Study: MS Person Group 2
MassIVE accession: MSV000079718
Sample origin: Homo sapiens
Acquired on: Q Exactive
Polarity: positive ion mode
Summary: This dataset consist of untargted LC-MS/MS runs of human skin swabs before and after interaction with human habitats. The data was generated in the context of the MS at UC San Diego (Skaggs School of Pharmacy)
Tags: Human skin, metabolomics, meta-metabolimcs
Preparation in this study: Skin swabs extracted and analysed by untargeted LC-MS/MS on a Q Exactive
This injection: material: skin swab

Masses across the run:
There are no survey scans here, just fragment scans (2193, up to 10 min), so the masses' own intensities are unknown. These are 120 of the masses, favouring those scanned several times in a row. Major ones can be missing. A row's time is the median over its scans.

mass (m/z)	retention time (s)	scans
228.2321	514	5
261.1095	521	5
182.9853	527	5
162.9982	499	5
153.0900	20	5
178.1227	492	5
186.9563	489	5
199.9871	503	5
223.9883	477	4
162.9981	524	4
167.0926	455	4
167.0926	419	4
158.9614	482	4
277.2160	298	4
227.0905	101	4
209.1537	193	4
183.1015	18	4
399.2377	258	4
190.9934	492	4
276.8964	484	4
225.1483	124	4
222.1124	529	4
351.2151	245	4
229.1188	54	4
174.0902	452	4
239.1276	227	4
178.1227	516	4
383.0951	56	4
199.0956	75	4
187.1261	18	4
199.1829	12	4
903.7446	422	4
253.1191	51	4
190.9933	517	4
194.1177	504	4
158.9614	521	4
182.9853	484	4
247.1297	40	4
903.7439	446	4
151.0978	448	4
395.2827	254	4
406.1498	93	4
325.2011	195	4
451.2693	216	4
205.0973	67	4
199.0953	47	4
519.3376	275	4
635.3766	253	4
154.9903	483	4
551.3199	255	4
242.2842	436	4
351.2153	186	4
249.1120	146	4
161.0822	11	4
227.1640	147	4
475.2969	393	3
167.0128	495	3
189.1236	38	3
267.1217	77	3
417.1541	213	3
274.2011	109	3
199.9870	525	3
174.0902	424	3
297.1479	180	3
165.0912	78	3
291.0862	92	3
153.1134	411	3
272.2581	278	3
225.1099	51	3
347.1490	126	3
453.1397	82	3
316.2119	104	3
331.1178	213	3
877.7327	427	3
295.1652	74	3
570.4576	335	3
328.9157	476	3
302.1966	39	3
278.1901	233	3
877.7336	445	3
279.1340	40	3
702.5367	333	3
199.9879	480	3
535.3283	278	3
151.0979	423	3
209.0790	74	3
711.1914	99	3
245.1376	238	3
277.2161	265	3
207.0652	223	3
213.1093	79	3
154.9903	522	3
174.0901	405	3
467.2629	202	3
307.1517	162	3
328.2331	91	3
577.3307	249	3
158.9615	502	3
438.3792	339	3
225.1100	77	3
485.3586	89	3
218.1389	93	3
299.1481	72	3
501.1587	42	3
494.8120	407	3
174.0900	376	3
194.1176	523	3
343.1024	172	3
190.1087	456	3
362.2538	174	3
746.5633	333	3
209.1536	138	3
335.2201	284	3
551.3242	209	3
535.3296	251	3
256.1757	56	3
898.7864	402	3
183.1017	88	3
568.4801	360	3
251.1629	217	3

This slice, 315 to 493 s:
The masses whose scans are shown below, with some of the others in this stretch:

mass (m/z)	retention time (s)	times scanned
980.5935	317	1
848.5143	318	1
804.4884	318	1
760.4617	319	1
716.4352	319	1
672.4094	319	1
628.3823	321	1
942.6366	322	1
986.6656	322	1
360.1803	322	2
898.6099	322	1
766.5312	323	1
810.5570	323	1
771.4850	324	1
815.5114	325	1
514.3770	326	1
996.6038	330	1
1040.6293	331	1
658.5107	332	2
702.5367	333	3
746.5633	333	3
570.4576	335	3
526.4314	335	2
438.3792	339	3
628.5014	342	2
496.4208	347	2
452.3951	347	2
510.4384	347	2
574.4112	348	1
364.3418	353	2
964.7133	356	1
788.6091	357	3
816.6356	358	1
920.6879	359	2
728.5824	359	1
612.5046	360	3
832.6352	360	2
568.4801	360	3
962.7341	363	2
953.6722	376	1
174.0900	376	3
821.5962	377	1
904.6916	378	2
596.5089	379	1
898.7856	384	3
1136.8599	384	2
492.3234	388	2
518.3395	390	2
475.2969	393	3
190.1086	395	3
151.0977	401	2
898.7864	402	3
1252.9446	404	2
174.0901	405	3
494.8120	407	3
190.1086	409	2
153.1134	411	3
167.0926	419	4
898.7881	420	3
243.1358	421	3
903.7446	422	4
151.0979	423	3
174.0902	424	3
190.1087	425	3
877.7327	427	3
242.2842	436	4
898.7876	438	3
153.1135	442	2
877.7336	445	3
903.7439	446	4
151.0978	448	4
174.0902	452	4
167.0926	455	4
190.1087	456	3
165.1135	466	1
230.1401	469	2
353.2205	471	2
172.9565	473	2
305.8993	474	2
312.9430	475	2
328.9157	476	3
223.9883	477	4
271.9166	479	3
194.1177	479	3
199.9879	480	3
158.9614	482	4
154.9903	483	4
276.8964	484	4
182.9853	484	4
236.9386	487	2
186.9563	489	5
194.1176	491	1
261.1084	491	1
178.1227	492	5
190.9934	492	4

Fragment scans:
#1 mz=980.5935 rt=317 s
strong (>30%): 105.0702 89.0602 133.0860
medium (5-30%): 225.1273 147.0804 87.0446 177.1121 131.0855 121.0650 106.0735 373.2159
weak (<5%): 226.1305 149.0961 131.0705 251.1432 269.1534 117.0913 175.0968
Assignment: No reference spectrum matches. No confident formula. Small ions: 133.0860 C6H13O3+, 131.0855 C10H11+, 121.0650 C8H9O+, 105.0702 C8H9+, 89.0602 C4H9O2+, 87.0446 C4H7O2+.

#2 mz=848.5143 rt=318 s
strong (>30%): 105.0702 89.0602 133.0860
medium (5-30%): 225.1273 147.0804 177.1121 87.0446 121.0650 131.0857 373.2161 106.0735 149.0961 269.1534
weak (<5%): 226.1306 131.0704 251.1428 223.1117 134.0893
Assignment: Tentative composition C46H74NO13+. Estimated probability 0.56.
Annotated peaks: 373.2161: C26H29O2+; 269.1534: C18H21O2+; 251.1428: C18H19O+; 225.1273: C16H17O+; 149.0961: C10H13O+; 147.0804: C10H11O+; 131.0857: C10H11+; 131.0704: C6H11O3+; 121.0650: C8H9O+; 105.0702: C8H9+; 87.0446: C4H7O2+

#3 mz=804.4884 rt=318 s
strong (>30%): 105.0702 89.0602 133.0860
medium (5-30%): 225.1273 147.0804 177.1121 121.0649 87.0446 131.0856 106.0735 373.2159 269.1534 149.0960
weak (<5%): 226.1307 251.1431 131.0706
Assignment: Likely formula C44H66O12 ([M+NH4]+, ion C44H70NO12+). Estimated probability 0.71.
Annotated peaks: 373.2159: C26H29O2+; 269.1534: C18H21O2+; 225.1273: C16H17O+; 149.0960: C10H13O+; 147.0804: C10H11O+; 131.0856: C10H11+; 121.0649: C8H9O+; 105.0702: C8H9+; 87.0446: C4H7O2+

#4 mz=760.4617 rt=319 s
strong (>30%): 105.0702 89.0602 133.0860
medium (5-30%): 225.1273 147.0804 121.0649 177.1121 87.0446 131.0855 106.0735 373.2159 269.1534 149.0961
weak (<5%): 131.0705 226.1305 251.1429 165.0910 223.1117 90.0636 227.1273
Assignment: Tentative composition C37H71KNO12+. This ion alone may not settle the call. Estimated probability 0.82.
Annotated peaks: 269.1534: C18H21O2+; 251.1429: C18H19O+; 225.1273: C16H17O+; 177.1121: C8H17O4+; 149.0961: C10H13O+; 147.0804: C10H11O+; 133.0860: C6H13O3+; 131.0855: C10H11+; 131.0705: C6H11O3+; 121.0649: C8H9O+; 105.0702: C8H9+; 89.0602: C4H9O2+; 87.0446: C4H7O2+

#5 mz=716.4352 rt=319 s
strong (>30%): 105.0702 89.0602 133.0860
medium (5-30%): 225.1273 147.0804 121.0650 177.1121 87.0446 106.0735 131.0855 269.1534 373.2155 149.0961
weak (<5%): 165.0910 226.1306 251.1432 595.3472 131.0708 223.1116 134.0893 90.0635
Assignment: Tentative composition C40H62NO10+. Estimated probability 0.57.
Annotated peaks: 373.2155: C26H29O2+; 269.1534: C18H21O2+; 225.1273: C16H17O+; 165.0910: C10H13O2+; 149.0961: C10H13O+; 147.0804: C10H11O+; 131.0855: C10H11+; 121.0650: C8H9O+; 105.0702: C8H9+; 87.0446: C4H7O2+

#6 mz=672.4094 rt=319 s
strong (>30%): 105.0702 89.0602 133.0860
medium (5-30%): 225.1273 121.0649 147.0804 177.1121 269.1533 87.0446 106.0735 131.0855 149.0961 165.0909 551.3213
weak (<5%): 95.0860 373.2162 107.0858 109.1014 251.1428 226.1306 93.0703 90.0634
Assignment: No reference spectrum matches. Candidate ion formulas, none certain: C38H58NO9+ 0.39. Small ions: 149.0961 C10H13O+, 133.0860 C6H13O3+, 131.0855 C10H11+, 121.0649 C8H9O+, 105.0702 C8H9+, 89.0602 C4H9O2+, 87.0446 C4H7O2+.

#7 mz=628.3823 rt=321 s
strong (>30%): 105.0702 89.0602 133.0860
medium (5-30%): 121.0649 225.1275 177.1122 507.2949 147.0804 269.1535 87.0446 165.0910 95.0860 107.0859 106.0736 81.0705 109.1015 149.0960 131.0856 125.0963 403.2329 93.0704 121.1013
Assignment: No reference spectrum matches. No confident formula. Small ions: 149.0960 C10H13O+, 133.0860 C6H13O3+, 131.0856 C10H11+, 121.1013 C9H13+, 121.0649 C8H9O+, 109.1015 C8H13+, 107.0859 C8H11+, 105.0702 C8H9+, 95.0860 C7H11+, 93.0704 C7H9+, 89.0602 C4H9O2+, 87.0446 C4H7O2+, 81.0705 C6H9+.

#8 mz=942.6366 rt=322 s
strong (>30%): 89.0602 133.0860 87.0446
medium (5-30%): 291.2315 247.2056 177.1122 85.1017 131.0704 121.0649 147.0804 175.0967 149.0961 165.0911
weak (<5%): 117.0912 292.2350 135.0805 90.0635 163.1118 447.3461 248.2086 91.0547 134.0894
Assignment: [M+NH4]+ of C47H88O17; a weak lead is CCCCCCCCCc1ccc(OCCOCCOCCOCCOCCOCCOCCOCCOCCOCCOCCOCCOCCOCCOCCOCCO)cc1 or something close to it. Estimated probability 0.52.
Possible structures for C47H88O17 [M+NH4]+ (probability): CCCCCCCCCc1ccc(OCCOCCOCCOCCOCCOCCOCCOCCOCCOCCOCCOCCOCCOCCOCCOCCO)cc1 0.37; CCCCCCC(C)(C)c1ccc(OCCOCCOCCOCCOCCOCCOCCOCCOCCOCCOCCOCCOCCOCCOCCOCCO)cc1 0.07; CCCCCC(C)(CC)c1ccc(OCCOCCOCCOCCOCCOCCOCCOCCOCCOCCOCCOCCOCCOCCOCCOCCO)cc1 0.06; CCCC(C)(CC(C)C)c1ccc(OCCOCCOCCOCCOCCOCCOCCOCCOCCOCCOCCOCCOCCOCCOCCOCCO)cc1 0.06; none of these 0.44
Annotated peaks: 291.2315: C19H31O2+; 247.2056: C17H27O+; 177.1122: C8H17O4+; 175.0967: C8H15O4+; 165.0911: C10H13O2+; 149.0961: C10H13O+; 147.0804: C10H11O+; 133.0860: C6H13O3+; 131.0704: C6H11O3+; 121.0649: C8H9O+; 117.0912: C6H13O2+; 89.0602: C4H9O2+; 87.0446: C4H7O2+; 85.1017: C6H13+

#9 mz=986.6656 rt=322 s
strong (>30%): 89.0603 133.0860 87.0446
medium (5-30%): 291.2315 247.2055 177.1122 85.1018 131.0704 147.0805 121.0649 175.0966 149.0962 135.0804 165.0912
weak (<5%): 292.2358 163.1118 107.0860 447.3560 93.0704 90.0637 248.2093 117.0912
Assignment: Tentatively CCCCCCCCCc1ccc(OCCOCCOCCOCCOCCOCCOCCOCCOCCOCCOCCOCCOCCOCCOCCOCCOCCO)cc1 (C49H92O18, [M+NH4]+). Estimated probability 0.60.
Possible structures for C49H92O18 [M+NH4]+ (probability): CCCCCCCCCc1ccc(OCCOCCOCCOCCOCCOCCOCCOCCOCCOCCOCCOCCOCCOCCOCCOCCOCCO)cc1 0.60; none of these 0.40
Annotated peaks: 291.2315: C19H31O2+; 247.2055: C17H27O+; 177.1122: C8H17O4+; 175.0966: C8H15O4+; 165.0912: C10H13O2+; 163.1118: C11H15O+; 149.0962: C10H13O+; 147.0805: C10H11O+; 133.0860: C6H13O3+; 131.0704: C6H11O3+; 121.0649: C8H9O+; 107.0860: C8H11+; 89.0603: C4H9O2+; 87.0446: C4H7O2+; 85.1018: C6H13+

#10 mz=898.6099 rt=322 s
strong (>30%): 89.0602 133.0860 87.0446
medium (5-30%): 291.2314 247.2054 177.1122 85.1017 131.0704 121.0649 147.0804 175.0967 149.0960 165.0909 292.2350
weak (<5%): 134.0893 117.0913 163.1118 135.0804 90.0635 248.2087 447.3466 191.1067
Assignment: [M+NH4]+ of C45H84O16; a weak lead is CCCCCCCCCc1ccc(OCCOCCOCCOCCOCCOCCOCCOCCOCCOCCOCCOCCOCCOCCOCCO)cc1 or something close to it. Estimated probability 0.52.
Possible structures for C45H84O16 [M+NH4]+ (probability): CCCCCCCCCc1ccc(OCCOCCOCCOCCOCCOCCOCCOCCOCCOCCOCCOCCOCCOCCOCCO)cc1 0.39; CCC(C)CCC(CC)c1ccc(OCCOCCOCCOCCOCCOCCOCCOCCOCCOCCOCCOCCOCCOCCOCCO)cc1 0.04; none of these 0.57
Annotated peaks: 291.2314: C19H31O2+; 247.2054: C17H27O+; 177.1122: C8H17O4+; 175.0967: C8H15O4+; 165.0909: C10H13O2+; 163.1118: C11H15O+; 149.0960: C10H13O+; 147.0804: C10H11O+; 133.0860: C6H13O3+; 131.0704: C6H11O3+; 121.0649: C8H9O+; 117.0913: C6H13O2+; 89.0602: C4H9O2+; 87.0446: C4H7O2+; 85.1017: C6H13+

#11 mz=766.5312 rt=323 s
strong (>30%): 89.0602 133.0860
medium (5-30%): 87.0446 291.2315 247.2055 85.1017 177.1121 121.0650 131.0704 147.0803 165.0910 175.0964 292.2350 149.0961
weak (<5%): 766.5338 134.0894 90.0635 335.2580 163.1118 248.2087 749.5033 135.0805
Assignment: [M+NH4]+ of C39H72O13; a weak lead is CCCCCCCCCc1ccc(OCCOCCOCCOCCOCCOCCOCCOCCOCCOCCOCCOCCO)cc1 or something close to it. Estimated probability 0.52.
Possible structures for C39H72O13 [M+NH4]+ (probability): CCCCCCCCCc1ccc(OCCOCCOCCOCCOCCOCCOCCOCCOCCOCCOCCOCCO)cc1 0.33; CCCCCCC(C)(C)c1ccc(OCCOCCOCCOCCOCCOCCOCCOCCOCCOCCOCCOCCO)cc1 0.04; none of these 0.63
Annotated peaks: 766.5338: precursor; 335.2580: C21H35O3+; 291.2315: C19H31O2+; 247.2055: C17H27O+; 177.1121: C8H17O4+; 175.0964: C8H15O4+; 165.0910: C10H13O2+; 163.1118: C11H15O+; 149.0961: C10H13O+; 147.0803: C10H11O+; 133.0860: C6H13O3+; 131.0704: C6H11O3+; 121.0650: C8H9O+; 89.0602: C4H9O2+; 87.0446: C4H7O2+; 85.1017: C6H13+

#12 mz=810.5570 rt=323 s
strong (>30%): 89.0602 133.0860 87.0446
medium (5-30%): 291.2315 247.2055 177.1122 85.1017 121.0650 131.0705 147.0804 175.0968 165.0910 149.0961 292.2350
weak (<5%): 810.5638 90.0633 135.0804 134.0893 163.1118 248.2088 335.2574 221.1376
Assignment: [M+NH4]+ of C41H76O14; a weak lead is CCCCCCCCCc1ccc(OCCOCCOCCOCCOCCOCCOCCOCCOCCOCCOCCOCCOCCO)cc1 or something close to it. Estimated probability 0.52. Likely class: Phenol ethers.
Possible structures for C41H76O14 [M+NH4]+ (probability): CCCCCCCCCc1ccc(OCCOCCOCCOCCOCCOCCOCCOCCOCCOCCOCCOCCOCCO)cc1 0.23; CCCCCCC(C)(C)c1ccc(OCCOCCOCCOCCOCCOCCOCCOCCOCCOCCOCCOCCOCCO)cc1 0.05; CCC(C)CCC(CC)c1ccc(OCCOCCOCCOCCOCCOCCOCCOCCOCCOCCOCCOCCOCCO)cc1 0.05; CCCCCC(C)(CC)c1ccc(OCCOCCOCCOCCOCCOCCOCCOCCOCCOCCOCCOCCOCCO)cc1 0.03; none of these 0.64
Annotated peaks: 810.5638: precursor; 291.2315: C19H31O2+; 247.2055: C17H27O+; 177.1122: C8H17O4+; 175.0968: C8H15O4+; 165.0910: C10H13O2+; 163.1118: C11H15O+; 149.0961: C10H13O+; 147.0804: C10H11O+; 133.0860: C6H13O3+; 131.0705: C6H11O3+; 121.0650: C8H9O+; 89.0602: C4H9O2+; 87.0446: C4H7O2+; 85.1017: C6H13+

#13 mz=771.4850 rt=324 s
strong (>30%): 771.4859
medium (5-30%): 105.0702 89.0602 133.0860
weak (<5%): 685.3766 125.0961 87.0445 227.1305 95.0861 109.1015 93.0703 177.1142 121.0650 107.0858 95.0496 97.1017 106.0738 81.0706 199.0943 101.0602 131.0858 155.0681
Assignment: Appears at about the same time as scan 11, and together they fit one molecule, C39H72O13, as [M+NH4]+ there and [M+Na]+ here. [M+Na]+ of C39H72O13; a weak lead is CCCCCCCCCc1ccc(OCCOCCOCCOCCOCCOCCOCCOCCOCCOCCOCCOCCO)cc1 or something close to it. This ion alone may not settle the call. Estimated probability 0.52.
Annotated peaks: 771.4859: precursor; 685.3766: C33H58NaO13+ (loss of C6H14); 199.0943: C8H16NaO4+; 155.0681: C6H12NaO3+; 133.0860: C6H13O3+; 131.0858: C10H11+; 121.0650: C8H9O+; 109.1015: C8H13+; 107.0858: C8H11+; 105.0702: C8H9+; 101.0602: C5H9O2+; 97.1017: C7H13+; 95.0861: C7H11+; 95.0496: C6H7O+; 93.0703: C7H9+; 89.0602: C4H9O2+; 87.0445: C4H7O2+; 81.0706: C6H9+

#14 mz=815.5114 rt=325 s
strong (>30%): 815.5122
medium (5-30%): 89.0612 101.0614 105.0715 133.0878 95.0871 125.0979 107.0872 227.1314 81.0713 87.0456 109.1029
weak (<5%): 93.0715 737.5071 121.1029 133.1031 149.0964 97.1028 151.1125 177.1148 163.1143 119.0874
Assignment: Appears at about the same time as scan 12, and the two masses fit one molecule, C41H76O14, as [M+NH4]+ there and [M+Na]+ here. The ion is then C41H76NaO14+.

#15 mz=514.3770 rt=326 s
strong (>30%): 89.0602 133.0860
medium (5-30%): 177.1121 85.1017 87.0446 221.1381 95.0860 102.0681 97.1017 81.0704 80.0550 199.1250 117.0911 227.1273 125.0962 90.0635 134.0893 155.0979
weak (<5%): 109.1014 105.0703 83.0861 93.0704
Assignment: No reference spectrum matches. No confident formula. Small ions: 133.0860 C6H13O3+, 117.0911 C6H13O2+, 97.1017 C7H13+, 95.0860 C7H11+, 89.0602 C4H9O2+, 87.0446 C4H7O2+, 85.1017 C6H13+, 81.0704 C6H9+.

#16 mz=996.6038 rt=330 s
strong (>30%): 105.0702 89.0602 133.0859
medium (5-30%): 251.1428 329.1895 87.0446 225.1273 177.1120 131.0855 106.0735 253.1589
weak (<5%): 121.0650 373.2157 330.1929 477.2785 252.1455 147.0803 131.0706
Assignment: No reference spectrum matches. No confident formula. Small ions: 133.0859 C6H13O3+, 131.0855 C10H11+, 105.0702 C8H9+, 89.0602 C4H9O2+, 87.0446 C4H7O2+.

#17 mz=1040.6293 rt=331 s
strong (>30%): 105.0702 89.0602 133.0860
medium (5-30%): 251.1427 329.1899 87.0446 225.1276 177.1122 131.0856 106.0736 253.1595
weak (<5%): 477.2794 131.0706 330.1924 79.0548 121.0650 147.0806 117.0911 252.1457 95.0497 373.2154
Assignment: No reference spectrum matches. No confident formula. Small ions: 133.0860 C6H13O3+, 131.0856 C10H11+, 105.0702 C8H9+, 89.0602 C4H9O2+, 87.0446 C4H7O2+.

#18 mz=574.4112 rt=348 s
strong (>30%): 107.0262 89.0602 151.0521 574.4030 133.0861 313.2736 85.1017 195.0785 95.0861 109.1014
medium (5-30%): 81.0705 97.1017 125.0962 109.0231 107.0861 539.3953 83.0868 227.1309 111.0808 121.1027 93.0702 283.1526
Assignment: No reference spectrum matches. No confident formula. Small ions: 133.0861 C6H13O3+, 111.0808 C7H11O+, 109.1014 C8H13+, 107.0861 C8H11+, 97.1017 C7H13+, 95.0861 C7H11+, 93.0702 C7H9+, 89.0602 C4H9O2+, 85.1017 C6H13+, 81.0705 C6H9+.

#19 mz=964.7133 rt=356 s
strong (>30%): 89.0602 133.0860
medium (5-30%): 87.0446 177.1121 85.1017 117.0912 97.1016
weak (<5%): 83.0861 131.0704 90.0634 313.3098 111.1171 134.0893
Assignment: Likely formula C48H98O17 ([M+NH4]+, ion C48H102NO17+). Estimated probability 0.96.
Annotated peaks: 177.1121: C8H17O4+; 133.0860: C6H13O3+; 131.0704: C6H11O3+; 117.0912: C6H13O2+; 97.1016: C7H13+; 89.0602: C4H9O2+; 87.0446: C4H7O2+; 85.1017: C6H13+; 83.0861: C6H11+

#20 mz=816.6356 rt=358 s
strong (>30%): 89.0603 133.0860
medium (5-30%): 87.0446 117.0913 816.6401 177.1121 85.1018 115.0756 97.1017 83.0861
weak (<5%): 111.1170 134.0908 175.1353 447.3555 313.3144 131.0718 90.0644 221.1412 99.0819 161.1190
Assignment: Likely formula C42H86O13 ([M+NH4]+, ion C42H90NO13+). Estimated probability 0.94. Likely class: Organooxygen compounds.
Possible structures for C42H86O13 [M+NH4]+ (probability): CCCCCCCCCCCCCCCCCCOCCOCCOCCOCCOCCOCCOCCOCCOCCOCCOCCOCCO 0.48; CCCCCCCCC(CCCCCCCC)COCCOCCOCCOCCOCCOCCOCCOCCOCCOCCOCCOCCO 0.03; none of these 0.49
Annotated peaks: 816.6401: precursor; 177.1121: C8H17O4+; 133.0860: C6H13O3+; 117.0913: C6H13O2+; 115.0756: C6H11O2+; 111.1170: C8H15+; 97.1017: C7H13+; 89.0603: C4H9O2+; 87.0446: C4H7O2+; 85.1018: C6H13+; 83.0861: C6H11+

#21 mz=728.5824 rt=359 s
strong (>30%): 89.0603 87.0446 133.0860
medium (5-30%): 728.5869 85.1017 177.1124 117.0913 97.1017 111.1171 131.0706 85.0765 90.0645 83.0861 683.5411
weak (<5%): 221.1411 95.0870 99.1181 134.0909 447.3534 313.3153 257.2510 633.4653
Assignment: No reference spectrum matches. No confident formula. Small ions: 133.0860 C6H13O3+, 131.0706 C6H11O3+, 117.0913 C6H13O2+, 111.1171 C8H15+, 97.1017 C7H13+, 89.0603 C4H9O2+, 87.0446 C4H7O2+, 85.1017 C6H13+, 85.0765 C4H9N2+, 83.0861 C6H11+.

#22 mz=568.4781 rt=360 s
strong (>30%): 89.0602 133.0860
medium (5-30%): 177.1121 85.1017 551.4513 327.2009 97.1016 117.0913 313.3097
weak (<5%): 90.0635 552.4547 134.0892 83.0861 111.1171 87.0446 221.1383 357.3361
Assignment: The ion is C30H66NO8+. Estimated probability 1.00. Likely class: Organooxygen compounds.
Annotated peaks: 551.4513: C30H63O8+ (loss of NH3); 327.2009: C14H31O8+; 117.0913: C6H13O2+; 97.1016: C7H13+; 85.1017: C6H13+; 83.0861: C6H11+

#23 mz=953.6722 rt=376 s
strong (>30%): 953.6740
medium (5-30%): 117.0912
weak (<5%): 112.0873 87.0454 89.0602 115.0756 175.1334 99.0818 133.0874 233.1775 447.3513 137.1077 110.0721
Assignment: Likely formula C48H98O16 ([M+Na]+, ion C48H98NaO16+). This ion alone may not settle the call. Estimated probability 0.83.
Annotated peaks: 953.6740: precursor; 175.1334: C9H19O3+; 117.0912: C6H13O2+; 115.0756: C6H11O2+; 89.0602: C4H9O2+

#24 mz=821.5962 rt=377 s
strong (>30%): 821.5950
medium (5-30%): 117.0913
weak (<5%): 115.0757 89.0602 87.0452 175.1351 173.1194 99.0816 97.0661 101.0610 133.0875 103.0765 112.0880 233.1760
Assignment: Likely formula C42H86O13 ([M+Na]+, ion C42H86NaO13+). Estimated probability 0.90. Likely class: Organooxygen compounds. This ion alone may not settle the call.
Annotated peaks: 821.5950: precursor; 117.0913: C6H13O2+; 115.0757: C6H11O2+; 89.0602: C4H9O2+

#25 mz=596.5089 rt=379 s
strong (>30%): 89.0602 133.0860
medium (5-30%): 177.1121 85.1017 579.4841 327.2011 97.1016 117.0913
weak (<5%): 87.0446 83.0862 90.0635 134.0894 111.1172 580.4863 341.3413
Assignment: Likely formula C32H66O8 ([M+NH4]+, ion C32H70NO8+). Estimated probability 0.96. Likely class: Organooxygen compounds.
Possible structures for C32H66O8 [M+NH4]+ (probability): CCCCCCCCCCCCCCCCCCOCCOCCOCCOCCOCCOCCOCCO 0.51; none of these 0.49
Annotated peaks: 579.4841: C32H67O8+ (loss of NH3); 327.2011: C14H31O8+; 117.0913: C6H13O2+; 111.1172: C8H15+; 97.1016: C7H13+; 87.0446: C4H7O2+; 85.1017: C6H13+; 83.0862: C6H11+

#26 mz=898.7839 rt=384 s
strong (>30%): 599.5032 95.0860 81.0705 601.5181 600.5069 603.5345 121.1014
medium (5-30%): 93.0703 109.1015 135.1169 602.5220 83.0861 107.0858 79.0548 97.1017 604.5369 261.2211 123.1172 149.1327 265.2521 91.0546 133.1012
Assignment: Lipid: TG 54:5 (C57H100O6, [M+NH4]+).
Annotated peaks: 603.5345: C39H71O4+; 601.5181: C39H69O4+; 599.5032: C39H67O4+; 265.2521: C18H33O+; 261.2211: C18H29O+; 149.1327: C11H17+; 135.1169: C10H15+; 133.1012: C10H13+; 123.1172: C9H15+; 121.1014: C9H13+; 109.1015: C8H13+; 107.0858: C8H11+; 97.1017: C7H13+; 95.0860: C7H11+; 93.0703: C7H9+; 91.0546: C7H7+; 83.0861: C6H11+; 81.0705: C6H9+; 79.0548: C6H7+

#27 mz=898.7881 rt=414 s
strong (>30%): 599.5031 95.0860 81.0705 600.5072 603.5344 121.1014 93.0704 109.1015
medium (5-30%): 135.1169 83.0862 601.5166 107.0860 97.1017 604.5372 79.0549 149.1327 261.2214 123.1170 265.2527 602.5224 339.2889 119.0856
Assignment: Lipid: TG 54:5 (C57H100O6, [M+NH4]+).
Annotated peaks: 603.5344: C39H71O4+; 599.5031: C39H67O4+; 339.2889: C21H39O3+; 265.2527: C18H33O+; 261.2214: C18H29O+; 149.1327: C11H17+; 135.1169: C10H15+; 123.1170: C9H15+; 121.1014: C9H13+; 119.0856: C9H11+; 109.1015: C8H13+; 107.0860: C8H11+; 97.1017: C7H13+; 95.0860: C7H11+; 93.0704: C7H9+; 83.0862: C6H11+; 81.0705: C6H9+; 79.0549: C6H7+

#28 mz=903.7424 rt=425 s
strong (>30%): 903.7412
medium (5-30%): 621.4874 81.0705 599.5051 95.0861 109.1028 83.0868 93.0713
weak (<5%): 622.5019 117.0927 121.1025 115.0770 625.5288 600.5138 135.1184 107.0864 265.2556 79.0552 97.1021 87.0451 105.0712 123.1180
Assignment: Comes out with scan 27, and together they fit one molecule, C57H100O6, as [M+NH4]+ there and [M+Na]+ here. That would make the ion C57H100NaO6+.
Annotated peaks: 903.7412: precursor; 600.5138: C39H68O4+•; 599.5051: C39H67O4+; 107.0864: C8H11+; 97.1021: C7H13+; 95.0861: C7H11+; 81.0705: C6H9+; 79.0552: C6H7+

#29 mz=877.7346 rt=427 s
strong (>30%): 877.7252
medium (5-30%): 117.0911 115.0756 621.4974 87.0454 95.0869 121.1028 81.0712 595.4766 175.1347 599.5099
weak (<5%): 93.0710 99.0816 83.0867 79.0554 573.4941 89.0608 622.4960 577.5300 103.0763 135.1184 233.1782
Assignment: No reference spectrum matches. No confident formula. Small ions: 117.0911 C6H13O2+, 115.0756 C6H11O2+.

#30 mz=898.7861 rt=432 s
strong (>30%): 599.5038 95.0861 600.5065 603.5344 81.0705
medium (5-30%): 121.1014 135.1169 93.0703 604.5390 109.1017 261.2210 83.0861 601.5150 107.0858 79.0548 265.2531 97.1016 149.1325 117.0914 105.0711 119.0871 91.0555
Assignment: [M+NH4]+ of TG 54:5, C57H100O6 (rule-based lipid annotation).
Annotated peaks: 603.5344: C39H71O4+; 599.5038: C39H67O4+; 265.2531: C18H33O+; 261.2210: C18H29O+; 149.1325: C11H17+; 135.1169: C10H15+; 121.1014: C9H13+; 117.0914: C6H13O2+; 109.1017: C8H13+; 107.0858: C8H11+; 97.1016: C7H13+; 95.0861: C7H11+; 93.0703: C7H9+; 83.0861: C6H11+; 81.0705: C6H9+; 79.0548: C6H7+

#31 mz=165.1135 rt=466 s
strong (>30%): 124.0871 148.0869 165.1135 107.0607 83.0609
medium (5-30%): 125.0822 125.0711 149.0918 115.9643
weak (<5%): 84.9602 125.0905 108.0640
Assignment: The ion is C8H13N4+. Estimated probability 1.00.
Annotated peaks: 165.1135: precursor; 148.0869: C8H10N3+ (loss of NH3); 125.0822: C5H9N4+ (loss of C3H4); 124.0871: C6H10N3+ (loss of C2H3N); 107.0607: C6H7N2+ (loss of C2H6N2); 83.0609: C4H7N2+ (loss of C4H6N2)

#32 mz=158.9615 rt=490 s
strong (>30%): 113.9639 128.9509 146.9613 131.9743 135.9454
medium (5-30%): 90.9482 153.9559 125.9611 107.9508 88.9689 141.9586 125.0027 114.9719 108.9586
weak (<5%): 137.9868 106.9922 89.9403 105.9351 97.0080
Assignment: Likely salt cluster ion. Estimated probability 0.80.

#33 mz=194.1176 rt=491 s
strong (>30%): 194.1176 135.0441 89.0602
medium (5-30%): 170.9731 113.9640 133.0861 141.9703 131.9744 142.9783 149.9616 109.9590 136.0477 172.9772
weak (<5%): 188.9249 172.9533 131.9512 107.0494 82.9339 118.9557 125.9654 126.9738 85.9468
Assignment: Tentative composition C11H16NO2+. Estimated probability 0.85.
Possible structures for C11H16NO2 [M]+ (probability): (4-carboxyphenyl)methyl-trimethylazanium, C[N+](C)(C)Cc1ccc(C(=O)O)cc1 0.24; none of these 0.76
Annotated peaks: 194.1176: precursor; 135.0441: C8H7O2+ (loss of C3H9N); 107.0494: C7H7O+ (loss of C4H9NO)

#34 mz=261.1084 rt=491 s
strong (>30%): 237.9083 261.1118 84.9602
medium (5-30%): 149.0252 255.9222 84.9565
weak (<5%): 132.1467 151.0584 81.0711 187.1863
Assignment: Likely inorganic or metal-containing ion. Estimated probability 0.80.

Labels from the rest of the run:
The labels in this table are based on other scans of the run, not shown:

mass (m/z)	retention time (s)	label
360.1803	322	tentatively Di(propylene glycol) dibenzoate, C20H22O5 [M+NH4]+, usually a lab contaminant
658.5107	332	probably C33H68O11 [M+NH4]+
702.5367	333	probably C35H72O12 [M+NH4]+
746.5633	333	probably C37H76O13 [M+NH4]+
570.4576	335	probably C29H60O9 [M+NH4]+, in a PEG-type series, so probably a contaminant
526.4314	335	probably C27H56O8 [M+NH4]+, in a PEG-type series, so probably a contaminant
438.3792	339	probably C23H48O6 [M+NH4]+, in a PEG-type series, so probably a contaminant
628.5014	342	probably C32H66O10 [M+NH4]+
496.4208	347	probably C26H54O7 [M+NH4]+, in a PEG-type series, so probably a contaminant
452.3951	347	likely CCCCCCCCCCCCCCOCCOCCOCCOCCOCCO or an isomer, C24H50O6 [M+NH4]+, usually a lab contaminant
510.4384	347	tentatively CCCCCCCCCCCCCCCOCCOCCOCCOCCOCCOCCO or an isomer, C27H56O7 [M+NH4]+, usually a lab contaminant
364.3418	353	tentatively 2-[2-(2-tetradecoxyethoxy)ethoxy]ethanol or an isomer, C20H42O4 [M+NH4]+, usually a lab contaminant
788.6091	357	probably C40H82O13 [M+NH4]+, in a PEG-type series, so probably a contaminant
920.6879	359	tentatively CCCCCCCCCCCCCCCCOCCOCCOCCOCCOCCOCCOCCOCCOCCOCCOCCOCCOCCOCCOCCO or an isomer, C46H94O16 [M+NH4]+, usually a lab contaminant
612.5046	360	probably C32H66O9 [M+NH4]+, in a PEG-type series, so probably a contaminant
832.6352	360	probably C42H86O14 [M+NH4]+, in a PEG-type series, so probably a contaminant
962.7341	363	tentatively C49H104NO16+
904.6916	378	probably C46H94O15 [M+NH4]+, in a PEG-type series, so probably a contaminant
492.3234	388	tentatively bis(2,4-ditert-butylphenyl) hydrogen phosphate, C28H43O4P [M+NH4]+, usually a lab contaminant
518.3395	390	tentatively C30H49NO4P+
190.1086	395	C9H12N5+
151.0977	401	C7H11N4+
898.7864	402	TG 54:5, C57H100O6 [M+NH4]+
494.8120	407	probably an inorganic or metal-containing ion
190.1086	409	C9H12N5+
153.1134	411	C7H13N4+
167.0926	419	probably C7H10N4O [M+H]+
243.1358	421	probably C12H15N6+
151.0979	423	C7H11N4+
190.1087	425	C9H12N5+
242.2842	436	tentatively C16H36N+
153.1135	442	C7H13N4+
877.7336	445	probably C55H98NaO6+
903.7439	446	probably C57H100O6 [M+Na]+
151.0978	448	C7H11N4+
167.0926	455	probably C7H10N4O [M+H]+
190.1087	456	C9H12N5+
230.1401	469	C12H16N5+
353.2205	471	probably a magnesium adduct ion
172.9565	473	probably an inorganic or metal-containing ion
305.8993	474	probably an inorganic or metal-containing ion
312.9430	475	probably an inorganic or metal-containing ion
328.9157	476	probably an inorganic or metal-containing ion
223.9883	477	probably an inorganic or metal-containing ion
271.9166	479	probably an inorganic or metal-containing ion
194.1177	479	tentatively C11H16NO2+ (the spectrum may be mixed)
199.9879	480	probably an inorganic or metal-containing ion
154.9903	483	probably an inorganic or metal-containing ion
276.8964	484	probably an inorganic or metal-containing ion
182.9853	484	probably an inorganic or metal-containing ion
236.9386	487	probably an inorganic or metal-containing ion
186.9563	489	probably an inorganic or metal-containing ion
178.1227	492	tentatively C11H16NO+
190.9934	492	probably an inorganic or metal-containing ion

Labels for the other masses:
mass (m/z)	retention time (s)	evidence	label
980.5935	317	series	probably an ethoxylated polymer, in a series with steps of C2H4O
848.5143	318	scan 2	tentatively C46H74NO13+, in a PEG-type series, so probably a contaminant
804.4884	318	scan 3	probably C44H66O12 [M+NH4]+, in a PEG-type series, so probably a contaminant
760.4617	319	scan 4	tentatively C37H71KNO12+, in a PEG-type series, so probably a contaminant
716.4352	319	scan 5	tentatively C40H62NO10+, in a PEG-type series, so probably a contaminant
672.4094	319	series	probably an ethoxylated polymer, in a series with steps of C2H4O
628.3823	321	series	probably an ethoxylated polymer, in a series with steps of C2H4O
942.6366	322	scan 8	tentatively CCCCCCCCCc1ccc(OCCOCCOCCOCCOCCOCCOCCOCCOCCOCCOCCOCCOCCOCCOCCOCCO)cc1 or an isomer, C47H88O17 [M+NH4]+, usually a lab contaminant
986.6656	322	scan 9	tentatively CCCCCCCCCc1ccc(OCCOCCOCCOCCOCCOCCOCCOCCOCCOCCOCCOCCOCCOCCOCCOCCOCCO)cc1, C49H92O18 [M+NH4]+, usually a lab contaminant
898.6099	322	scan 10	tentatively CCCCCCCCCc1ccc(OCCOCCOCCOCCOCCOCCOCCOCCOCCOCCOCCOCCOCCOCCOCCO)cc1 or an isomer, C45H84O16 [M+NH4]+, usually a lab contaminant
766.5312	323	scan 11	tentatively CCCCCCCCCc1ccc(OCCOCCOCCOCCOCCOCCOCCOCCOCCOCCOCCOCCO)cc1 or an isomer, C39H72O13 [M+NH4]+, usually a lab contaminant
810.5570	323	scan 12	tentatively CCCCCCCCCc1ccc(OCCOCCOCCOCCOCCOCCOCCOCCOCCOCCOCCOCCOCCO)cc1 or an isomer, C41H76O14 [M+NH4]+, usually a lab contaminant
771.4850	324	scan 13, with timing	probably [M+Na]+ of the molecule that gives 766.5312 (C39H72O13), usually a lab contaminant
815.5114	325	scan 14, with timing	probably [M+Na]+ of the molecule that gives 810.5570 (C41H76O14), usually a lab contaminant
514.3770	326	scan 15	not assigned
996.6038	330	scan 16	not assigned
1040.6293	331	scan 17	not assigned
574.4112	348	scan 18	not assigned
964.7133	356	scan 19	probably C48H98O17 [M+NH4]+, in a PEG-type series, so probably a contaminant
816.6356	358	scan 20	probably C42H86O13 [M+NH4]+
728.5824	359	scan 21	not assigned
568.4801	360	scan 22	C30H66NO8+, in a PEG-type series, so probably a contaminant
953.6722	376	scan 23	probably C48H98O16 [M+Na]+
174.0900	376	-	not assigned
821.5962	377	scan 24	probably C42H86O13 [M+Na]+
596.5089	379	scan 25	probably C32H66O8 [M+NH4]+, in a PEG-type series, so probably a contaminant
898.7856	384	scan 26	TG 54:5, C57H100O6 [M+NH4]+
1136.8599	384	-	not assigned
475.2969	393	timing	probably [M+H]+ of the molecule that gives 492.3234 (C28H43O4P), usually a lab contaminant
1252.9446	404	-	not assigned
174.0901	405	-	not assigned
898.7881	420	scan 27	TG 54:5, C57H100O6 [M+NH4]+
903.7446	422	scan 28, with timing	probably [M+Na]+ of the molecule that gives 898.7881 (TG 54:5)
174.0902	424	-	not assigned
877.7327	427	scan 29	not assigned
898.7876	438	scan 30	TG 54:5, C57H100O6 [M+NH4]+
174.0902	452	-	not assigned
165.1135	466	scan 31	C8H13N4+
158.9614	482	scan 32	probably a salt cluster ion
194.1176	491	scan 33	tentatively C11H16NO2+
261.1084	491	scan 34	probably an inorganic or metal-containing ion

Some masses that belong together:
- At 323 s, 2 masses probably come from one molecule, tentatively CCCCCCCCCc1ccc(OCCOCCOCCOCCOCCOCCOCCOCCOCCOCCOCCOCCO)cc1 or an isomer (C39H72O13), usually a lab contaminant: 766.5312 [M+NH4]+ and 771.4850 [M+Na]+.
- At 323 s, 2 masses probably come from one molecule, tentatively CCCCCCCCCc1ccc(OCCOCCOCCOCCOCCOCCOCCOCCOCCOCCOCCOCCOCCO)cc1 or an isomer (C41H76O14), usually a lab contaminant: 810.5570 [M+NH4]+ and 815.5114 [M+Na]+.
- At 388 s, 2 masses probably come from one molecule, tentatively bis(2,4-ditert-butylphenyl) hydrogen phosphate (C28H43O4P), usually a lab contaminant: 492.3234 [M+NH4]+ and 475.2969 [M+H]+.
- At 420 s, 2 masses probably come from one molecule, TG 54:5 (C57H100O6): 898.7881 [M+NH4]+ and 903.7446 [M+Na]+.